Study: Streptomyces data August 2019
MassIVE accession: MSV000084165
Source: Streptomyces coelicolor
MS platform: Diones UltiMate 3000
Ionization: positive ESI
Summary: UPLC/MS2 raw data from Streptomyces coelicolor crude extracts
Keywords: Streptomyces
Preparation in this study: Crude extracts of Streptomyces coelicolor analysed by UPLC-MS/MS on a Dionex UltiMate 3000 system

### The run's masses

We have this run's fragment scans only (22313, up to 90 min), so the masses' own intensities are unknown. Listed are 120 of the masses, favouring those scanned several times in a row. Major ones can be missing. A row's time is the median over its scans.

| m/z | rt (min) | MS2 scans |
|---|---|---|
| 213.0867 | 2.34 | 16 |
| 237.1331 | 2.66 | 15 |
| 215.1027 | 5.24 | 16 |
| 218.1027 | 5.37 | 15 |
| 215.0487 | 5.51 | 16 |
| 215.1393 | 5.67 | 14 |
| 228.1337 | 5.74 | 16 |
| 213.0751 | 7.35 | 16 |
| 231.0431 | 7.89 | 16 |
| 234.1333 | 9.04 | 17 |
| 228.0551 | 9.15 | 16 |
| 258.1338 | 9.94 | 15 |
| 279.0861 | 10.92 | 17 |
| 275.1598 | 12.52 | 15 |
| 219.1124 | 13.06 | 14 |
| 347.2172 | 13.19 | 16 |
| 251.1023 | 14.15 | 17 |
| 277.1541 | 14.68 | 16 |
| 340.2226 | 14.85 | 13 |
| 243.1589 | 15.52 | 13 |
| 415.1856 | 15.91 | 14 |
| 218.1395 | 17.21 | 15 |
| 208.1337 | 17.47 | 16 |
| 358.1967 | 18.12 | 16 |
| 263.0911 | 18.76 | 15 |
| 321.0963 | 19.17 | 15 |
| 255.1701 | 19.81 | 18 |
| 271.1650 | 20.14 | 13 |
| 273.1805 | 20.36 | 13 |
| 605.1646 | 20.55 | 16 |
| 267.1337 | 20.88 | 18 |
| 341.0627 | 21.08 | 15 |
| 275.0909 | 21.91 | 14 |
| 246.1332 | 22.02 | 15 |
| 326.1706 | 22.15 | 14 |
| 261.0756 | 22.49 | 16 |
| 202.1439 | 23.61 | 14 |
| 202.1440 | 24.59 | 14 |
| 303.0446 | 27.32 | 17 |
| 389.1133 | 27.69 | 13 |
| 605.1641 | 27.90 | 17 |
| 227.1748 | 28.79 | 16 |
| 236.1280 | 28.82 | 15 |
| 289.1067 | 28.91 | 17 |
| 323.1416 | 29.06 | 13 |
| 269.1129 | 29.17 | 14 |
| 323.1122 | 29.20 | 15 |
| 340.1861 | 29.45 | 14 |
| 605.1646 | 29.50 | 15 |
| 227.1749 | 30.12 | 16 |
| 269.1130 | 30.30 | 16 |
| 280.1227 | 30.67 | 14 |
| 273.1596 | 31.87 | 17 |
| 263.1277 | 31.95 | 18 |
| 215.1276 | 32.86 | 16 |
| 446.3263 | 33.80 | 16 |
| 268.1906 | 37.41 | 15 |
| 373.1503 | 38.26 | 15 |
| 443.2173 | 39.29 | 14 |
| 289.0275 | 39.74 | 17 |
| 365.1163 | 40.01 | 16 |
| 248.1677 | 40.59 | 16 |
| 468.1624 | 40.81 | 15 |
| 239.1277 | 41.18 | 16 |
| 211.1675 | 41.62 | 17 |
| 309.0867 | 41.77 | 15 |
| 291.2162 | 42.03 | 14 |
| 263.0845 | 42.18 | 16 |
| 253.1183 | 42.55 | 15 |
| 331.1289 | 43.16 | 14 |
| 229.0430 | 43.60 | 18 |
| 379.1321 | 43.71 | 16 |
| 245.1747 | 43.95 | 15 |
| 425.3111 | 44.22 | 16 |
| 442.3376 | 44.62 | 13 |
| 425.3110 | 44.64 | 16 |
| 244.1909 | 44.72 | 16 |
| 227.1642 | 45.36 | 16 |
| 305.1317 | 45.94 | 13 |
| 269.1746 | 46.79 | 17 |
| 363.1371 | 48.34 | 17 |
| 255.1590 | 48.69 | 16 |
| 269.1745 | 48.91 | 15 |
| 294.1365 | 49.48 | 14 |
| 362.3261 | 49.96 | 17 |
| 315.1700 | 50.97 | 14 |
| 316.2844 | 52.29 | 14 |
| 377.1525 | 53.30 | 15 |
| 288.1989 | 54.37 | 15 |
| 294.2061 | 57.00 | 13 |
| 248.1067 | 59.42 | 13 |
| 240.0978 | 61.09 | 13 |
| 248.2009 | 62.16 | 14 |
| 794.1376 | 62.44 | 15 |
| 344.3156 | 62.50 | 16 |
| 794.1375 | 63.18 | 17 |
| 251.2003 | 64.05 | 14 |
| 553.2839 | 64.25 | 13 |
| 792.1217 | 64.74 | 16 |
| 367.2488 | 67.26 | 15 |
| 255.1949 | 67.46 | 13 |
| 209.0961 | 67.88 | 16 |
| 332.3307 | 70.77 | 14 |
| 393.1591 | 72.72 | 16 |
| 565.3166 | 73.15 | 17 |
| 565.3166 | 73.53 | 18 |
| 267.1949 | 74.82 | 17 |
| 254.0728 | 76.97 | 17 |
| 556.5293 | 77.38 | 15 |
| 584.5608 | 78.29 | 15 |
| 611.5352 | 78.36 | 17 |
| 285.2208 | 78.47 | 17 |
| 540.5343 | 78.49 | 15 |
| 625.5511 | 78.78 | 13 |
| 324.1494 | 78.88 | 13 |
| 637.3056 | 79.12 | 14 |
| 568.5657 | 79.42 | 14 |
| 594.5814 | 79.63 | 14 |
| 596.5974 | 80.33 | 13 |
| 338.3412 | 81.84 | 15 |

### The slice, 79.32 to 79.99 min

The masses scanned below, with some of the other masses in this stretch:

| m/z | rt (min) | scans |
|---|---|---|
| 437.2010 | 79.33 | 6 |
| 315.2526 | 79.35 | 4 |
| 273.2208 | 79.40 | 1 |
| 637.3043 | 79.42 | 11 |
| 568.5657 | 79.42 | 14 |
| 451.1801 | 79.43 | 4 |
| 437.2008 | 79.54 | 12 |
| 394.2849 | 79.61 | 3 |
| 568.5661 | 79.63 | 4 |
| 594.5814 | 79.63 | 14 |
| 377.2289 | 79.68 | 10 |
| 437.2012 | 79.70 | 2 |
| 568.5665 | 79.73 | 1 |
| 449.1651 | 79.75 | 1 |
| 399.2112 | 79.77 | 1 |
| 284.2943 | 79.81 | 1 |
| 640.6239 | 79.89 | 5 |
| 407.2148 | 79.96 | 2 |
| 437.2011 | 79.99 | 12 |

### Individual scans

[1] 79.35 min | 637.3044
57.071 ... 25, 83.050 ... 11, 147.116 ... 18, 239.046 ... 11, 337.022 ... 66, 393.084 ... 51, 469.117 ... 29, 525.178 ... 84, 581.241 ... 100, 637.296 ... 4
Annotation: Neutral losses: C4H8 to 581.241. [M+H]+ of C33H50O8P2; best candidate, uncertain: CC(C)(C)c1ccc(OP2(=O)OCC3(CO2)COP(=O)(Oc2ccc(C(C)(C)C)cc2C(C)(C)C)OC3)c(C(C)(C)C)c1. Estimated probability 0.65. Likely class: Organic phosphoric acids and derivatives.
Candidates for C33H50O8P2 [M+H]+, with the chance of each:
- CC(C)(C)c1ccc(OP2(=O)OCC3(CO2)COP(=O)(Oc2ccc(C(C)(C)C)cc2C(C)(C)C)OC3)c(C(C)(C)C)c1 (65%)
- other (35%)

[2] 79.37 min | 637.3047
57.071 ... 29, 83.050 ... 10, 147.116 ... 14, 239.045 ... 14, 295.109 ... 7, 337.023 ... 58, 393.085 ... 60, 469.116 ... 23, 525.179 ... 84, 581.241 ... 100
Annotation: Neutral losses: C4H8 to 581.241. [M+H]+ of C33H50O8P2; best candidate, uncertain: CC(C)(C)c1ccc(OP2(=O)OCC3(CO2)COP(=O)(Oc2ccc(C(C)(C)C)cc2C(C)(C)C)OC3)c(C(C)(C)C)c1. Estimated probability 0.65. Likely class: Organic phosphoric acids and derivatives.
Candidates for C33H50O8P2 [M+H]+, with the chance of each:
- CC(C)(C)c1ccc(OP2(=O)OCC3(CO2)COP(=O)(Oc2ccc(C(C)(C)C)cc2C(C)(C)C)OC3)c(C(C)(C)C)c1 (65%)
- other (35%)

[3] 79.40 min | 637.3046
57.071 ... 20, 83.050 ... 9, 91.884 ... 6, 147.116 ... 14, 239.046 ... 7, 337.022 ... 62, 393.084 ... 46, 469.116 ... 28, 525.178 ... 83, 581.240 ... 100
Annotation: Neutral losses: C4H8 to 581.240. [M+H]+ of C33H50O8P2; best candidate, uncertain: CC(C)(C)c1ccc(OP2(=O)OCC3(CO2)COP(=O)(Oc2ccc(C(C)(C)C)cc2C(C)(C)C)OC3)c(C(C)(C)C)c1. Estimated probability 0.65. Likely class: Organic phosphoric acids and derivatives.
Candidates for C33H50O8P2 [M+H]+, with the chance of each:
- CC(C)(C)c1ccc(OP2(=O)OCC3(CO2)COP(=O)(Oc2ccc(C(C)(C)C)cc2C(C)(C)C)OC3)c(C(C)(C)C)c1 (65%)
- other (35%)

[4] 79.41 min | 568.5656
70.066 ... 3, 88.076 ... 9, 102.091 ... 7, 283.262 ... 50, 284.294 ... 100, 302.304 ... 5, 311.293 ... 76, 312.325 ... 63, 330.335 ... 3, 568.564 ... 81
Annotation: Composition C36H74NO3+; not identified further. Estimated probability 0.99. Likely class: Fatty Acyls.

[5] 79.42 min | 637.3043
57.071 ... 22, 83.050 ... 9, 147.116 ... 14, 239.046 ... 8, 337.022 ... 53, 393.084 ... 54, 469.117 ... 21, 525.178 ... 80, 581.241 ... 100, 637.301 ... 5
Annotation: Neutral losses: C4H8 to 581.241. [M+H]+ of C33H50O8P2; best candidate, uncertain: CC(C)(C)c1ccc(OP2(=O)OCC3(CO2)COP(=O)(Oc2ccc(C(C)(C)C)cc2C(C)(C)C)OC3)c(C(C)(C)C)c1. Estimated probability 0.65. Likely class: Organic phosphoric acids and derivatives.
Candidates for C33H50O8P2 [M+H]+, with the chance of each:
- CC(C)(C)c1ccc(OP2(=O)OCC3(CO2)COP(=O)(Oc2ccc(C(C)(C)C)cc2C(C)(C)C)OC3)c(C(C)(C)C)c1 (65%)
- other (35%)

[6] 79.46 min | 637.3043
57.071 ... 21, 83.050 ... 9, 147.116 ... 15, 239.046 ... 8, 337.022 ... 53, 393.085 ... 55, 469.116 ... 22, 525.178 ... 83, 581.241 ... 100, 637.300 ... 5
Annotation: Neutral losses: C4H8 to 581.241. [M+H]+ of C33H50O8P2; best candidate, uncertain: CC(C)(C)c1ccc(OP2(=O)OCC3(CO2)COP(=O)(Oc2ccc(C(C)(C)C)cc2C(C)(C)C)OC3)c(C(C)(C)C)c1. Estimated probability 0.65. Likely class: Organic phosphoric acids and derivatives.
Candidates for C33H50O8P2 [M+H]+, with the chance of each:
- CC(C)(C)c1ccc(OP2(=O)OCC3(CO2)COP(=O)(Oc2ccc(C(C)(C)C)cc2C(C)(C)C)OC3)c(C(C)(C)C)c1 (65%)
- other (35%)

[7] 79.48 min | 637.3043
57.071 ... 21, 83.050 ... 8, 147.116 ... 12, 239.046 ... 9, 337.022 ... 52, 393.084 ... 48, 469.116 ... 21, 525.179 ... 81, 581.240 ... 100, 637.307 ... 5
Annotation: Neutral losses: C4H8 to 581.240. [M+H]+ of C33H50O8P2; best candidate, uncertain: CC(C)(C)c1ccc(OP2(=O)OCC3(CO2)COP(=O)(Oc2ccc(C(C)(C)C)cc2C(C)(C)C)OC3)c(C(C)(C)C)c1. Estimated probability 0.65. Likely class: Organic phosphoric acids and derivatives.
Candidates for C33H50O8P2 [M+H]+, with the chance of each:
- CC(C)(C)c1ccc(OP2(=O)OCC3(CO2)COP(=O)(Oc2ccc(C(C)(C)C)cc2C(C)(C)C)OC3)c(C(C)(C)C)c1 (65%)
- other (35%)

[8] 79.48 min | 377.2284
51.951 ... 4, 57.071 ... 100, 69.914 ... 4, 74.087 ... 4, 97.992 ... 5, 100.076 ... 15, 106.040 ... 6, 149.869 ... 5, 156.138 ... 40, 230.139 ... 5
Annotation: By mass alone: 100.076 C5H10NO+, 57.071 C4H9+. Tentative formulas, best first: C17H33N2O7+, score 0.44.

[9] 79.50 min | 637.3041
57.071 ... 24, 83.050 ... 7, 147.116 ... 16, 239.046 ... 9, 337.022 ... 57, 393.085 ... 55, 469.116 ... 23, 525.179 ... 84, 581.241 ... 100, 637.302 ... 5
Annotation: Neutral losses: C4H8 to 581.241. [M+H]+ of C33H50O8P2; best candidate, uncertain: CC(C)(C)c1ccc(OP2(=O)OCC3(CO2)COP(=O)(Oc2ccc(C(C)(C)C)cc2C(C)(C)C)OC3)c(C(C)(C)C)c1. Estimated probability 0.65. Likely class: Organic phosphoric acids and derivatives.
Candidates for C33H50O8P2 [M+H]+, with the chance of each:
- CC(C)(C)c1ccc(OP2(=O)OCC3(CO2)COP(=O)(Oc2ccc(C(C)(C)C)cc2C(C)(C)C)OC3)c(C(C)(C)C)c1 (65%)
- other (35%)

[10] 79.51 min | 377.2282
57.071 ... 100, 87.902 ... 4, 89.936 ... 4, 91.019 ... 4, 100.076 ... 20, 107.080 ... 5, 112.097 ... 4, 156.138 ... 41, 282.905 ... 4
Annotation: By mass alone: 100.076 C5H10NO+, 57.071 C4H9+. Tentative formulas, best first: C17H33N2O7+, score 0.48.

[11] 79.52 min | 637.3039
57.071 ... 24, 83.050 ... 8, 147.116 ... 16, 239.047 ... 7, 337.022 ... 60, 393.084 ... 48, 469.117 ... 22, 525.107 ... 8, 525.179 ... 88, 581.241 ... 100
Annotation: Neutral losses: C4H8 to 581.241. [M+H]+ of C33H50O8P2; best candidate, uncertain: CC(C)(C)c1ccc(OP2(=O)OCC3(CO2)COP(=O)(Oc2ccc(C(C)(C)C)cc2C(C)(C)C)OC3)c(C(C)(C)C)c1. Estimated probability 0.65. Likely class: Organic phosphoric acids and derivatives.
Candidates for C33H50O8P2 [M+H]+, with the chance of each:
- CC(C)(C)c1ccc(OP2(=O)OCC3(CO2)COP(=O)(Oc2ccc(C(C)(C)C)cc2C(C)(C)C)OC3)c(C(C)(C)C)c1 (65%)
- other (35%)

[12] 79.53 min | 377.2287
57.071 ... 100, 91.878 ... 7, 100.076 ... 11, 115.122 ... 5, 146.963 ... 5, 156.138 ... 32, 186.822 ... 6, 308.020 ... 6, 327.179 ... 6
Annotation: By mass alone: 100.076 C5H10NO+, 57.071 C4H9+. Tentative formulas, best first: C17H33N2O7+, score 0.38.

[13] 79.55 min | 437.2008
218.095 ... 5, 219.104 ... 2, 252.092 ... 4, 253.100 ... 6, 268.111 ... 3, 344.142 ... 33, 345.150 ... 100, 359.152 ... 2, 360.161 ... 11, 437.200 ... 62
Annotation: Likely formula C32H24N2 ([M+H]+, ion C32H25N2+). Estimated probability 0.98. Likely class: Naphthalenes.
Candidates for C32H24N2 [M+H]+, with the chance of each:
- 4-(4-anilinonaphthalen-1-yl)-N-phenylnaphthalen-1-amine, c1ccc(Nc2ccc(-c3ccc(Nc4ccccc4)c4ccccc34)c3ccccc23)cc1 (13%)
- 6-(6-anilinonaphthalen-2-yl)-N-phenylnaphthalen-2-amine, c1ccc(Nc2ccc3cc(-c4ccc5cc(Nc6ccccc6)ccc5c4)ccc3c2)cc1 (8%)
- 1-(2-anilinonaphthalen-1-yl)-N-phenylnaphthalen-2-amine, c1ccc(Nc2ccc3ccccc3c2-c2c(Nc3ccccc3)ccc3ccccc23)cc1 (5%)
- other (74%)

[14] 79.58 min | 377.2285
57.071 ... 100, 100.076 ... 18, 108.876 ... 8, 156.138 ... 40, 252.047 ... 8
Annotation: By mass alone: 100.076 C5H10NO+, 57.071 C4H9+. Tentative formulas, best first: C17H33N2O7+, score 0.36.

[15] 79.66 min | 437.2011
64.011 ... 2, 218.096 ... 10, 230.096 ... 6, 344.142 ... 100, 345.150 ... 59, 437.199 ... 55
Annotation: Likely formula C32H24N2 ([M+H]+, ion C32H25N2+). Estimated probability 0.77.

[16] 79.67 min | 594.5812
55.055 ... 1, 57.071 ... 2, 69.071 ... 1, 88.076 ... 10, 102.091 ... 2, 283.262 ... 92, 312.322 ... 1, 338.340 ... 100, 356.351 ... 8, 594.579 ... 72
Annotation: Composition C38H76NO3+; not identified further. Estimated probability 0.98.

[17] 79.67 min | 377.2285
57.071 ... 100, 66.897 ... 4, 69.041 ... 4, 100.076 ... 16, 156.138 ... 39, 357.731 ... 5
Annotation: By mass alone: 100.076 C5H10NO+, 57.071 C4H9+. Tentative formulas, best first: C17H33N2O7+, score 0.39.

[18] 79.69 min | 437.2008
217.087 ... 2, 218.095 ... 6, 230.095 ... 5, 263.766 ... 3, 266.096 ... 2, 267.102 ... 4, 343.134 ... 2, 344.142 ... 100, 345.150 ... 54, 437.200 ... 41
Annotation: Likely formula C32H24N2 ([M+H]+, ion C32H25N2+). Estimated probability 0.77.

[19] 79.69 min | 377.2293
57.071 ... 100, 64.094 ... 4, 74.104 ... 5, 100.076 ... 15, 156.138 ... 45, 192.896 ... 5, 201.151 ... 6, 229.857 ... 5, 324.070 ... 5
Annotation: By mass alone: 100.076 C5H10NO+, 57.071 C4H9+. Tentative formulas, best first: C17H33N2O7+, score 0.09.

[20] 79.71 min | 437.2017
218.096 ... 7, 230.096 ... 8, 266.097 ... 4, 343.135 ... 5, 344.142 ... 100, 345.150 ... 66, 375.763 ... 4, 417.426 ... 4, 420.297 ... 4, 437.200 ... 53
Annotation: Likely formula C32H24N2 ([M+H]+, ion C32H25N2+). Estimated probability 0.77.

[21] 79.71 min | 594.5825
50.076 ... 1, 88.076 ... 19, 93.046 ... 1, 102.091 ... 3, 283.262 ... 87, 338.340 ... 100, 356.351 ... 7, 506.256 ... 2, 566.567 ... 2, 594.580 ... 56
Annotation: Composition C38H76NO3+; not identified further. Estimated probability 0.98.

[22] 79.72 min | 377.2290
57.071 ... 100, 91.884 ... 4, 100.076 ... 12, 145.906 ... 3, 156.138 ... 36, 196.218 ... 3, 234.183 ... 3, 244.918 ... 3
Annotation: By mass alone: 100.076 C5H10NO+, 57.071 C4H9+. Tentative formulas, best first: C17H33N2O7+, score 0.12.

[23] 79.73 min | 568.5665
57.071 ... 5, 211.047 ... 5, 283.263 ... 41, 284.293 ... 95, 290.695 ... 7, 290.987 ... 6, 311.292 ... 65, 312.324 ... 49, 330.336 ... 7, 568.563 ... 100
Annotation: Composition C36H74NO3+; not identified further. Estimated probability 0.99. Likely class: Fatty Acyls.

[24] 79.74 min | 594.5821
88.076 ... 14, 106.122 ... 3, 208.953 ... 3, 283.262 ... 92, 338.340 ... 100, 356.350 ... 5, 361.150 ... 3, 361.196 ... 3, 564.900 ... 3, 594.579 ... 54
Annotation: Composition C38H76NO3+; not identified further. Estimated probability 0.98.

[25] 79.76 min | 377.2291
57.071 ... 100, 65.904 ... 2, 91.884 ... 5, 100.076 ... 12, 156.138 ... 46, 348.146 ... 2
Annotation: By mass alone: 100.076 C5H10NO+, 57.071 C4H9+. Tentative formulas, best first: C17H33N2O7+, score 0.11.

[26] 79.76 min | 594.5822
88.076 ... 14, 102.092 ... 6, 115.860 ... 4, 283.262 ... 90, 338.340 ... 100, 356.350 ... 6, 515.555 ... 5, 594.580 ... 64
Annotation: Composition C38H76NO3+; not identified further. Estimated probability 0.98.

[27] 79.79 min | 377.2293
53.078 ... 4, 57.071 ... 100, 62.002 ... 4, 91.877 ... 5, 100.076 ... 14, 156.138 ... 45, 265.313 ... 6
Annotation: By mass alone: 100.076 C5H10NO+, 57.071 C4H9+. Tentative formulas, best first: C17H33N2O7+, score 0.13.

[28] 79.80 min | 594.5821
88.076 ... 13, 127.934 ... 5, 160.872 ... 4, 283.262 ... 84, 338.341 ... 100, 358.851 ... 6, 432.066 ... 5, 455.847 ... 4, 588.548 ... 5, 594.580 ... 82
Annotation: Composition C38H76NO3+; not identified further. Estimated probability 0.98.

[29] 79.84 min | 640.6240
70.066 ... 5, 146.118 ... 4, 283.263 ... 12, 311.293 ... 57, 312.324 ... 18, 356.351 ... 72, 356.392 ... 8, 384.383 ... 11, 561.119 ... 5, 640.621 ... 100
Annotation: Best ion formula, uncertain: C40H82NO4+. Estimated probability 0.60.

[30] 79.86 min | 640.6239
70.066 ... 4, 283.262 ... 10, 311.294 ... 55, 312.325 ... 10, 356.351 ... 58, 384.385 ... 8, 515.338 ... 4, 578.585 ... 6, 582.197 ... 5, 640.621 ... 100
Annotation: Best ion formula, uncertain: C40H82NO4+. Estimated probability 0.60.

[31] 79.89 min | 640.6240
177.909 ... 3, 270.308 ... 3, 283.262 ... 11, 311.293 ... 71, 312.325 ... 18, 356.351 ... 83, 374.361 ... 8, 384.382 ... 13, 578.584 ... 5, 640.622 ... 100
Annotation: Best ion formula, uncertain: C40H82NO4+. Estimated probability 0.60.

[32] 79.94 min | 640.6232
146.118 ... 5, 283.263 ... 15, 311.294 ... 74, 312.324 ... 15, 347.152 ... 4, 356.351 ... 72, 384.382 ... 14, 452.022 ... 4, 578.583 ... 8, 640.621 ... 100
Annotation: Best ion formula, uncertain: C40H82NO4+. Estimated probability 0.60.

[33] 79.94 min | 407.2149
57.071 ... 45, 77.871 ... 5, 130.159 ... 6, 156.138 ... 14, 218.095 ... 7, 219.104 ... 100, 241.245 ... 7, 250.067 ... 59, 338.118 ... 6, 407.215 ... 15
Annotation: By mass alone: 130.159 C8H20N+, 57.071 C4H9+. Tentative formulas, best first: C25H31N2OS+, score 0.49.

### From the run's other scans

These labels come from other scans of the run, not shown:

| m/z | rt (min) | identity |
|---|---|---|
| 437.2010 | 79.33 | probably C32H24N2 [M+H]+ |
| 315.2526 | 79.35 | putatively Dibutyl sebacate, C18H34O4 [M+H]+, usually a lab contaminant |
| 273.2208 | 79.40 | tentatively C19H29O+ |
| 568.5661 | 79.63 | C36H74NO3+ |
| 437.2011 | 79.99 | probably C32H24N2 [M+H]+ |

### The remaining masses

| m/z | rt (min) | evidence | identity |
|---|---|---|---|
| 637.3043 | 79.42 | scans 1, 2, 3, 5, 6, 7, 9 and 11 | tentatively CC(C)(C)c1ccc(OP2(=O)OCC3(CO2)COP(=O)(Oc2ccc(C(C)(C)C)cc2C(C)(C)C)OC3)c(C(C)(C)C)c1, C33H50O8P2 [M+H]+, usually a lab contaminant |
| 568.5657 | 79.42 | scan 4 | C36H74NO3+ |
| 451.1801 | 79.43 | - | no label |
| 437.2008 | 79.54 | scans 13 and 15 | probably C32H24N2 [M+H]+ |
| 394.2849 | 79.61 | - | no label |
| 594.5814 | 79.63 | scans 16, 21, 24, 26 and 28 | C38H76NO3+ |
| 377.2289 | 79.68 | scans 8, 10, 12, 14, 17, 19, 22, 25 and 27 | no label |
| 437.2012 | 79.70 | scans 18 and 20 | probably C32H24N2 [M+H]+ |
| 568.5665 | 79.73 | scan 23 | C36H74NO3+ |
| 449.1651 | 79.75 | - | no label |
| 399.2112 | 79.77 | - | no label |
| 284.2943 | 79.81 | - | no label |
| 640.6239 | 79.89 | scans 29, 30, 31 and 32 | tentatively C40H82NO4+ |
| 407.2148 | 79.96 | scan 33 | no label |